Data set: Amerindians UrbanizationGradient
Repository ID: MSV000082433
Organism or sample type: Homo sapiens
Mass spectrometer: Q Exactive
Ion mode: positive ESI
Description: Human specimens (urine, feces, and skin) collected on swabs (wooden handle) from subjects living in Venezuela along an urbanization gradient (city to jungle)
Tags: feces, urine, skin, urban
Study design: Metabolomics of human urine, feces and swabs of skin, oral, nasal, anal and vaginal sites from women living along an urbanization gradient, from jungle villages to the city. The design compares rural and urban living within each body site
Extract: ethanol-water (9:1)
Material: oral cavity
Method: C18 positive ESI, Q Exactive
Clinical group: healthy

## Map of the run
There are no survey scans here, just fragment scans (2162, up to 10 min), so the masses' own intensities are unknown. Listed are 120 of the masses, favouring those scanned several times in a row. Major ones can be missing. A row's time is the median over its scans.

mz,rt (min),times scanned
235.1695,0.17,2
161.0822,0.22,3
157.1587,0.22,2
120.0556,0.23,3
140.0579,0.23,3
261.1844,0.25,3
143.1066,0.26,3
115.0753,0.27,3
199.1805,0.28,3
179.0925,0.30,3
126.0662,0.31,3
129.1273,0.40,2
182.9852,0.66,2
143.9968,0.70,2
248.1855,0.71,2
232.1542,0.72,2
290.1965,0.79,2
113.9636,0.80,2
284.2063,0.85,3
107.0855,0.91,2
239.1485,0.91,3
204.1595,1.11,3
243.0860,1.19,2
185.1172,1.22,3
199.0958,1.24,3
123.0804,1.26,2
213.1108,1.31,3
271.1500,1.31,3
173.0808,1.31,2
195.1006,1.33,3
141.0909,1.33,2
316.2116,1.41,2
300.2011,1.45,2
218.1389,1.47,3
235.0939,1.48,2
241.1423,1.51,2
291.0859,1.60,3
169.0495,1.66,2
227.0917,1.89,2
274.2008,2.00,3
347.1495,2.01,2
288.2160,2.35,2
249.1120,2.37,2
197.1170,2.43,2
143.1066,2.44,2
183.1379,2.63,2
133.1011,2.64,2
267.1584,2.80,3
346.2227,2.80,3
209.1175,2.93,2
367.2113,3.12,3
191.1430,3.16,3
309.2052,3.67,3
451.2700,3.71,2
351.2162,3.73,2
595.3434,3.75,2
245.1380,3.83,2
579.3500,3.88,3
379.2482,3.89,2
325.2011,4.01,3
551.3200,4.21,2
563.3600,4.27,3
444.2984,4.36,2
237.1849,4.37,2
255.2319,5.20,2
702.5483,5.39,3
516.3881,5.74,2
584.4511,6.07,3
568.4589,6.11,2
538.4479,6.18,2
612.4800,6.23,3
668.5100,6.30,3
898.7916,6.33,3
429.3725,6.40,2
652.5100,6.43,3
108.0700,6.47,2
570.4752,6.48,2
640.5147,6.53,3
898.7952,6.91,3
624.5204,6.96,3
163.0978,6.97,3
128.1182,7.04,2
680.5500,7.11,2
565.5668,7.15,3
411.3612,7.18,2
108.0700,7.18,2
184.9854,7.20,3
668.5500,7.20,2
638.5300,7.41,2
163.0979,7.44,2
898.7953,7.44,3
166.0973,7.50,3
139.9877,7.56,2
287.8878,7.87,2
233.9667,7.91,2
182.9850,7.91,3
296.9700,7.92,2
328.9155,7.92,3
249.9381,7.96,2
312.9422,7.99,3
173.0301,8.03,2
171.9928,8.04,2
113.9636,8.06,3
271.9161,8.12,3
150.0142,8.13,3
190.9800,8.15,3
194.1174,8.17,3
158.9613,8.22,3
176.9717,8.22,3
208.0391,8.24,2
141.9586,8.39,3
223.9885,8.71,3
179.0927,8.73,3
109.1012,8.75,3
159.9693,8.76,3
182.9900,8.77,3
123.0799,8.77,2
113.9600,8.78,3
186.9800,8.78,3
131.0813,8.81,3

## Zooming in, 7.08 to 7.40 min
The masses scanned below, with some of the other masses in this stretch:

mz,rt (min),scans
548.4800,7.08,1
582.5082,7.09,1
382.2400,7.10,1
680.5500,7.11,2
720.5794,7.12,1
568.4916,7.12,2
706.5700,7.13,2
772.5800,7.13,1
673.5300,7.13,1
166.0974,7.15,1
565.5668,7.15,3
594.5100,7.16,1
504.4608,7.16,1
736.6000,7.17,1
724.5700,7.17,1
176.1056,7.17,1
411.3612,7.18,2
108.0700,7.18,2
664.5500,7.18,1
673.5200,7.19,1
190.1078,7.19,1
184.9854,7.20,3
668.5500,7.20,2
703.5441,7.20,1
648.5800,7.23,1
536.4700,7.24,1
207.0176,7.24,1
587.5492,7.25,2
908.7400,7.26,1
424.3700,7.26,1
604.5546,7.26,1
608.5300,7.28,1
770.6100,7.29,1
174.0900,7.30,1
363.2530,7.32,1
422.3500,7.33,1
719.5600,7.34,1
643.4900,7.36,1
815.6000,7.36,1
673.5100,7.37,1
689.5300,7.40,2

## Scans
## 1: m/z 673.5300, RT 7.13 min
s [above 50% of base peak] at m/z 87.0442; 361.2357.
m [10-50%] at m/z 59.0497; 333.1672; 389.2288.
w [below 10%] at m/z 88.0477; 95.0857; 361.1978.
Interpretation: Small ions: 87.0442 C4H7O2+, 59.0497 C3H7O+.

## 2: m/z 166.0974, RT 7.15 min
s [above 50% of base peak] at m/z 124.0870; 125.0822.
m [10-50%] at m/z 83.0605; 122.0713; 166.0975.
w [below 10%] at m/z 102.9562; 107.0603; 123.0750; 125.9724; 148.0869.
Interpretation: Ion C8H12N3O+, likely [M+H]+ of C8H11N3O; structure open.
Ranked candidates for C8H11N3O [M+H]+: N-[(2-methylpyrimidin-4-yl)methyl]acetamide, CC(=O)NCc1ccnc(C)n1 0.05; CC(=O)Cc1cnc(C)nc1N (in silico) 0.05; Cc1ncc(CCC=O)c(N)n1 (in silico) 0.03; not listed 0.87
Peak assignments: 83.0605 C4H7N2+ (loss of C4H5NO); 107.0603 C6H7N2+ (loss of C2H5NO); 122.0713 C6H8N3+ (loss of C2H4O); 124.0870 C6H10N3+ (loss of C2H2O); 148.0869 C8H10N3+ (loss of H2O); 166.0975 C8H12N3O+ (precursor)

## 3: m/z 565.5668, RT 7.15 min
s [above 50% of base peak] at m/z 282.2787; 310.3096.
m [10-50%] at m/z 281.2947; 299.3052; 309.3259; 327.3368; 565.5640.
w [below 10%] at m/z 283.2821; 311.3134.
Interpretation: Likely N-[2-(hexadecanoylamino)ethyl]octadecanamide, CCCCCCCCCCCCCCCCCC(=O)NCCNC(=O)CCCCCCCCCCCCCCC or a close isomer (C36H72N2O2, [M+H]+).
Peak assignments: 281.2947 C18H37N2+; 282.2787 C18H36NO+; 299.3052 C18H39N2O+; 309.3259 C20H41N2+; 310.3096 C20H40NO+; 327.3368 C20H43N2O+; 565.5640 C36H73N2O2+ (precursor)

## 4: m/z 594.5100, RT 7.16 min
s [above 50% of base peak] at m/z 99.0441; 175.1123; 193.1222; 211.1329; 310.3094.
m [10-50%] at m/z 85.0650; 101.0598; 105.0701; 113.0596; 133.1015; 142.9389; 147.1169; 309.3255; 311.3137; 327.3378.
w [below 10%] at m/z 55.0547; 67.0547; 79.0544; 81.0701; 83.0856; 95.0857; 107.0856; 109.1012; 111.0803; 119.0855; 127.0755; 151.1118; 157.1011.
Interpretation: Best ion formula, uncertain: C36H68NO5+. A better scan would help confirm this.
Peak assignments: 55.0547 C4H7+; 67.0547 C5H7+; 79.0544 C6H7+; 81.0701 C6H9+; 83.0856 C6H11+; 85.0650 C5H9O+; 95.0857 C7H11+; 99.0441 C5H7O2+; 101.0598 C5H9O2+; 105.0701 C8H9+; 107.0856 C8H11+; 109.1012 C8H13+; 111.0803 C7H11O+; 113.0596 C6H9O2+; 119.0855 C9H11+; 127.0755 C7H11O2+; 147.1169 C11H15+; 151.1118 C10H15O+; 157.1011 C12H13+; 175.1123 C12H15O+; 193.1222 C12H17O2+; 211.1329 C12H19O3+; 310.3094 C20H40NO+

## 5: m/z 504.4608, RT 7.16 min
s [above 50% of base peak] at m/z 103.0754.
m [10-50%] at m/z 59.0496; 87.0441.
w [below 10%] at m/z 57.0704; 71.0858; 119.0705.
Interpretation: Candidate ion formulas, none certain: C29H62NO5+ 0.75. If right, neutral C29H58O5, [M+NH4]+. Assuming C29H62NO5+: assigned ions: 119.0705 C5H11O3+, 103.0754 C5H11O2+, 87.0441 C4H7O2+, 71.0858 C5H11+, 59.0496 C3H7O+, 57.0704 C4H9+.

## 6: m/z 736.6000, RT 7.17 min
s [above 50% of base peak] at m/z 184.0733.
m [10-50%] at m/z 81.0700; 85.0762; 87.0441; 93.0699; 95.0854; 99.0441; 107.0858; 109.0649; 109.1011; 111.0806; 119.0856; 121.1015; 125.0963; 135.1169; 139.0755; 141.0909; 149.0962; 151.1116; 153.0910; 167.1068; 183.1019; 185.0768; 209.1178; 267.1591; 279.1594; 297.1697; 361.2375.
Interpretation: Small ions: 149.0962 C10H13O+, 135.1169 C10H15+, 119.0856 C9H11+, 111.0806 C7H11O+, 109.1011 C8H13+, 109.0649 C7H9O+, 107.0858 C8H11+, 99.0441 C5H7O2+, 95.0854 C7H11+, 93.0699 C7H9+, 87.0441 C4H7O2+, 85.0762 C4H9N2+, 81.0700 C6H9+.

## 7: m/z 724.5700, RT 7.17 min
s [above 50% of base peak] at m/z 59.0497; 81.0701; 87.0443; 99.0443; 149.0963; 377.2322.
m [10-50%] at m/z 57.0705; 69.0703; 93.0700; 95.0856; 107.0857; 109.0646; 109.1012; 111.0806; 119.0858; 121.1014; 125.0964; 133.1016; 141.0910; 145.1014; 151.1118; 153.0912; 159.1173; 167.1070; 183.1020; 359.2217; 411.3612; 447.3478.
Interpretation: Candidate ion formulas, none certain: C42H78NO8+ 0.56. If right, neutral C42H77NO8, [M+H]+. Assuming C42H78NO8+: fragments: 447.3478 C28H47O4+, 377.2322 C22H33O5+, 359.2217 C22H31O4+, 183.1020 C10H15O3+, 167.1070 C10H15O2+, 159.1173 C12H15+, 153.0912 C9H13O2+, 151.1118 C10H15O+, 149.0963 C10H13O+, 145.1014 C11H13+, 141.0910 C8H13O2+, 119.0858 C9H11+, 111.0806 C7H11O+, 109.1012 C8H13+, 109.0646 C7H9O+, 107.0857 C8H11+, 99.0443 C5H7O2+, 95.0856 C7H11+, 93.0700 C7H9+, 87.0443 C4H7O2+, 81.0701 C6H9+, 69.0703 C5H9+, 59.0497 C3H7O+, 57.0705 C4H9+.

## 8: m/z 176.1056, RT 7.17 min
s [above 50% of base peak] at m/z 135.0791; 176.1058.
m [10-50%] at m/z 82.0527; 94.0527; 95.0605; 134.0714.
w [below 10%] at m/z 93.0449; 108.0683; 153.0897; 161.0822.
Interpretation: Small ions: 134.0714 C7H8N3+.

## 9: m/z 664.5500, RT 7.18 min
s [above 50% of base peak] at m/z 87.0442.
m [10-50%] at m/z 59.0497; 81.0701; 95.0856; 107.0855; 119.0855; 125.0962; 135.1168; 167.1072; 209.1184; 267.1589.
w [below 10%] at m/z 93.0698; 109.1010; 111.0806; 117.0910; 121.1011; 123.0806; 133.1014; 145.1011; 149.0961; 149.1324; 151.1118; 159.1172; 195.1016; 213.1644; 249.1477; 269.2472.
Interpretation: Best ion formula, uncertain: C40H74NO6+. Another ion of the same compound would help confirm this.
Peak assignments: 59.0497 C3H7O+; 81.0701 C6H9+; 87.0442 C4H7O2+; 93.0698 C7H9+; 95.0856 C7H11+; 107.0855 C8H11+; 109.1010 C8H13+; 111.0806 C7H11O+; 117.0910 C6H13O2+; 119.0855 C9H11+; 135.1168 C10H15+; 145.1011 C11H13+; 149.0961 C10H13O+; 149.1324 C11H17+; 151.1118 C10H15O+; 159.1172 C12H15+; 167.1072 C10H15O2+; 195.1016 C11H15O3+; 209.1184 C12H17O3+; 213.1644 C16H21+; 249.1477 C15H21O3+; 267.1589 C15H23O4+; 269.2472 C17H33O2+

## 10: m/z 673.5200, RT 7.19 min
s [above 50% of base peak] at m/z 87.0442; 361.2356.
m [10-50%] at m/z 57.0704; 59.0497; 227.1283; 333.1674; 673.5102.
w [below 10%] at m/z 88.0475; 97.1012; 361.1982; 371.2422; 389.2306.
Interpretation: Small ions: 97.1012 C7H13+, 87.0442 C4H7O2+, 59.0497 C3H7O+, 57.0704 C4H9+.

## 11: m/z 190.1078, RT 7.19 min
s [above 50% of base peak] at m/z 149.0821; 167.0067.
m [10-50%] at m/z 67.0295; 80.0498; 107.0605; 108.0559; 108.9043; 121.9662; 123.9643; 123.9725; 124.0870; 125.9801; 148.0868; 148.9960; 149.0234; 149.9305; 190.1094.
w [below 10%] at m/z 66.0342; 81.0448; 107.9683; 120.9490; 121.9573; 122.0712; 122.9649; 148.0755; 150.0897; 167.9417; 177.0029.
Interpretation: The ion is C9H12N5+.

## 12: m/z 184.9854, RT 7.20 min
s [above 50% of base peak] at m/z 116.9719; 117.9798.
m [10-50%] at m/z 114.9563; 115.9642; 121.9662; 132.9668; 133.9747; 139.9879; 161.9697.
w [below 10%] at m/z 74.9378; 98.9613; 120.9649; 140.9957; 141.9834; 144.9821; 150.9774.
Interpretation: Reads as inorganic or metal-containing ion.

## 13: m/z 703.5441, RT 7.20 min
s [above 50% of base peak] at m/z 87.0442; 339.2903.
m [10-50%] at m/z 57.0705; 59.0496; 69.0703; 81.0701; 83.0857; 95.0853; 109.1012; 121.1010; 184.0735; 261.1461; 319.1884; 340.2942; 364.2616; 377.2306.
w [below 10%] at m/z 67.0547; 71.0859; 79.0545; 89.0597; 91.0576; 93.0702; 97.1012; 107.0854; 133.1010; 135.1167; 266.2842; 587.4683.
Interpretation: Best ion formula, uncertain: C39H77NO7P+. The selected precursor is its M+1 isotope peak.

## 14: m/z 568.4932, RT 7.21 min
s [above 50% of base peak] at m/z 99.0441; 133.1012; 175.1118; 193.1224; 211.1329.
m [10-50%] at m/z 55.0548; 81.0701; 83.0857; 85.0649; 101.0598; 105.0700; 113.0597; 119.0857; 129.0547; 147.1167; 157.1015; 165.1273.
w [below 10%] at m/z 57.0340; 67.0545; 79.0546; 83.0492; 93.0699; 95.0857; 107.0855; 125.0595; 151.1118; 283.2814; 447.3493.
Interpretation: Best ion formula, uncertain: C34H66NO5+. A better scan would help confirm this.
Peak assignments: 55.0548 C4H7+; 57.0340 C3H5O+; 67.0545 C5H7+; 79.0546 C6H7+; 81.0701 C6H9+; 83.0492 C5H7O+; 83.0857 C6H11+; 85.0649 C5H9O+; 93.0699 C7H9+; 95.0857 C7H11+; 99.0441 C5H7O2+; 101.0598 C5H9O2+; 105.0700 C8H9+; 107.0855 C8H11+; 113.0597 C6H9O2+; 119.0857 C9H11+; 125.0595 C7H9O2+; 129.0547 C6H9O3+; 147.1167 C11H15+; 151.1118 C10H15O+; 157.1015 C12H13+; 165.1273 C11H17O+; 175.1118 C12H15O+; 193.1224 C12H17O2+; 211.1329 C12H19O3+

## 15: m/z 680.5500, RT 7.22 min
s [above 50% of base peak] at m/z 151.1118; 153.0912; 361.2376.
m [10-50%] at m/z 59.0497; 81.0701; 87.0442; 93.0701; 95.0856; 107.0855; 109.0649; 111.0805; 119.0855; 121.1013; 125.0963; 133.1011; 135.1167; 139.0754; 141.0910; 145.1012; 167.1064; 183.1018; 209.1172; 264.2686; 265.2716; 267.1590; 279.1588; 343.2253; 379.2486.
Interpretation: Small ions: 145.1012 C11H13+, 135.1167 C10H15+, 119.0855 C9H11+, 111.0805 C7H11O+, 109.0649 C7H9O+, 107.0855 C8H11+, 95.0856 C7H11+, 93.0701 C7H9+, 87.0442 C4H7O2+, 81.0701 C6H9+, 59.0497 C3H7O+. Candidate ion formulas, none certain: C37H78NO7S+ 0.08.

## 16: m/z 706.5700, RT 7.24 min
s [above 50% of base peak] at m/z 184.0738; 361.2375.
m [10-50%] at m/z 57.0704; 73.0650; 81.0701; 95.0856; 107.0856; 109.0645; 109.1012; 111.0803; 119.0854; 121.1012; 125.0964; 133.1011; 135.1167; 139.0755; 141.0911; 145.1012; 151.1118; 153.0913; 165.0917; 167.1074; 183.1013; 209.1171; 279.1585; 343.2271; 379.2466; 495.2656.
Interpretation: Small ions: 167.1074 C10H15O2+, 165.0917 C10H13O2+, 145.1012 C11H13+, 141.0911 C8H13O2+, 135.1167 C10H15+, 119.0854 C9H11+, 109.1012 C8H13+, 107.0856 C8H11+, 95.0856 C7H11+, 81.0701 C6H9+, 73.0650 C4H9O+, 57.0704 C4H9+.

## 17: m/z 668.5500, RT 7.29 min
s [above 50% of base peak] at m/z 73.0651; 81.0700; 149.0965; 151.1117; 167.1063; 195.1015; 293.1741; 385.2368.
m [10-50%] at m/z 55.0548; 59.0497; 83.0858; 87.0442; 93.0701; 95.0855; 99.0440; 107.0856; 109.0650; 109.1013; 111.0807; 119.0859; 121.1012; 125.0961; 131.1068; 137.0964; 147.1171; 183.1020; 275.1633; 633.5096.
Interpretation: Small ions: 149.0965 C10H13O+, 147.1171 C11H15+, 137.0964 C9H13O+, 131.1068 C7H15O2+, 119.0859 C9H11+, 111.0807 C7H11O+, 109.1013 C8H13+, 109.0650 C7H9O+, 107.0856 C8H11+, 95.0855 C7H11+, 93.0701 C7H9+, 87.0442 C4H7O2+, 83.0858 C6H11+, 81.0700 C6H9+, 73.0651 C4H9O+, 59.0497 C3H7O+, 55.0548 C4H7+.

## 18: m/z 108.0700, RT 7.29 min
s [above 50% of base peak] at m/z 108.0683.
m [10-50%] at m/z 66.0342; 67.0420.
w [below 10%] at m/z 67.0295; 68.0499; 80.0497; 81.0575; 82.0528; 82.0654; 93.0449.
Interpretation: Small ions: 93.0449 C5H5N2+, 80.0497 C5H6N+, 68.0499 C4H6N+, 67.0295 C3H3N2+, 66.0342 C4H4N+.

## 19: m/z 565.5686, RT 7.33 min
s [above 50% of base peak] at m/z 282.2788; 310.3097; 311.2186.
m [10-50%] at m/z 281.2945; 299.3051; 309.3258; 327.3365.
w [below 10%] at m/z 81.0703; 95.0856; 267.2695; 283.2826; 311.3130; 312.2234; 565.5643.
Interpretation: Likely N-[2-(hexadecanoylamino)ethyl]octadecanamide, CCCCCCCCCCCCCCCCCC(=O)NCCNC(=O)CCCCCCCCCCCCCCC or a close isomer (C36H72N2O2, [M+H]+).
Peak assignments: 81.0703 C6H9+; 95.0856 C7H11+; 267.2695 C18H35O+; 281.2945 C18H37N2+; 282.2788 C18H36NO+; 299.3051 C18H39N2O+; 309.3258 C20H41N2+; 310.3097 C20H40NO+; 327.3365 C20H43N2O+; 565.5643 C36H73N2O2+ (precursor)

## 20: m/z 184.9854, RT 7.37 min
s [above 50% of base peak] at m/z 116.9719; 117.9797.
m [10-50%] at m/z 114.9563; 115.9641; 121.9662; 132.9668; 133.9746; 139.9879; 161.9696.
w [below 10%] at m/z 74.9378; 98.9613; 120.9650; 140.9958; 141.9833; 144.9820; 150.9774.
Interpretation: Reads as inorganic or metal-containing ion.

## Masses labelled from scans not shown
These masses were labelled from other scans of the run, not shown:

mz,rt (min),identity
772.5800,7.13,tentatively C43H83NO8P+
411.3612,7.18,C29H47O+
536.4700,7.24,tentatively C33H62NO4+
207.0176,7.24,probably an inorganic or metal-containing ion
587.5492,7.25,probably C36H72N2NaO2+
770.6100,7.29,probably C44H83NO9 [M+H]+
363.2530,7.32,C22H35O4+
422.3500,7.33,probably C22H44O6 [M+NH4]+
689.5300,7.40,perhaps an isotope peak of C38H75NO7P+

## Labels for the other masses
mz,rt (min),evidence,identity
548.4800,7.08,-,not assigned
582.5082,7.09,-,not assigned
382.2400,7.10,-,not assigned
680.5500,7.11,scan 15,not assigned
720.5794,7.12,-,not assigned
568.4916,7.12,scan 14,tentatively C34H66NO5+
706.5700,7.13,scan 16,not assigned
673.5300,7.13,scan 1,not assigned
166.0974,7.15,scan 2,probably C8H11N3O [M+H]+
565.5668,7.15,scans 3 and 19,"likely N-[2-(hexadecanoylamino)ethyl]octadecanamide or an isomer, C36H72N2O2 [M+H]+, usually a lab contaminant"
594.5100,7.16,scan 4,tentatively C36H68NO5+
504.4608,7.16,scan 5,not assigned
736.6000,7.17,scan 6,not assigned
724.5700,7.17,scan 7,not assigned
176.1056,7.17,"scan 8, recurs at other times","not assigned (perhaps background, or a peak's tail)"
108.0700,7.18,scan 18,not assigned
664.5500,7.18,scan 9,tentatively C40H74NO6+
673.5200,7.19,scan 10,not assigned
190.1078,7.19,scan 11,probably C9H12N5+
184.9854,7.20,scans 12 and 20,probably an inorganic or metal-containing ion
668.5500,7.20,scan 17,not assigned
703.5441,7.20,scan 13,perhaps an isotope peak of C39H77NO7P+
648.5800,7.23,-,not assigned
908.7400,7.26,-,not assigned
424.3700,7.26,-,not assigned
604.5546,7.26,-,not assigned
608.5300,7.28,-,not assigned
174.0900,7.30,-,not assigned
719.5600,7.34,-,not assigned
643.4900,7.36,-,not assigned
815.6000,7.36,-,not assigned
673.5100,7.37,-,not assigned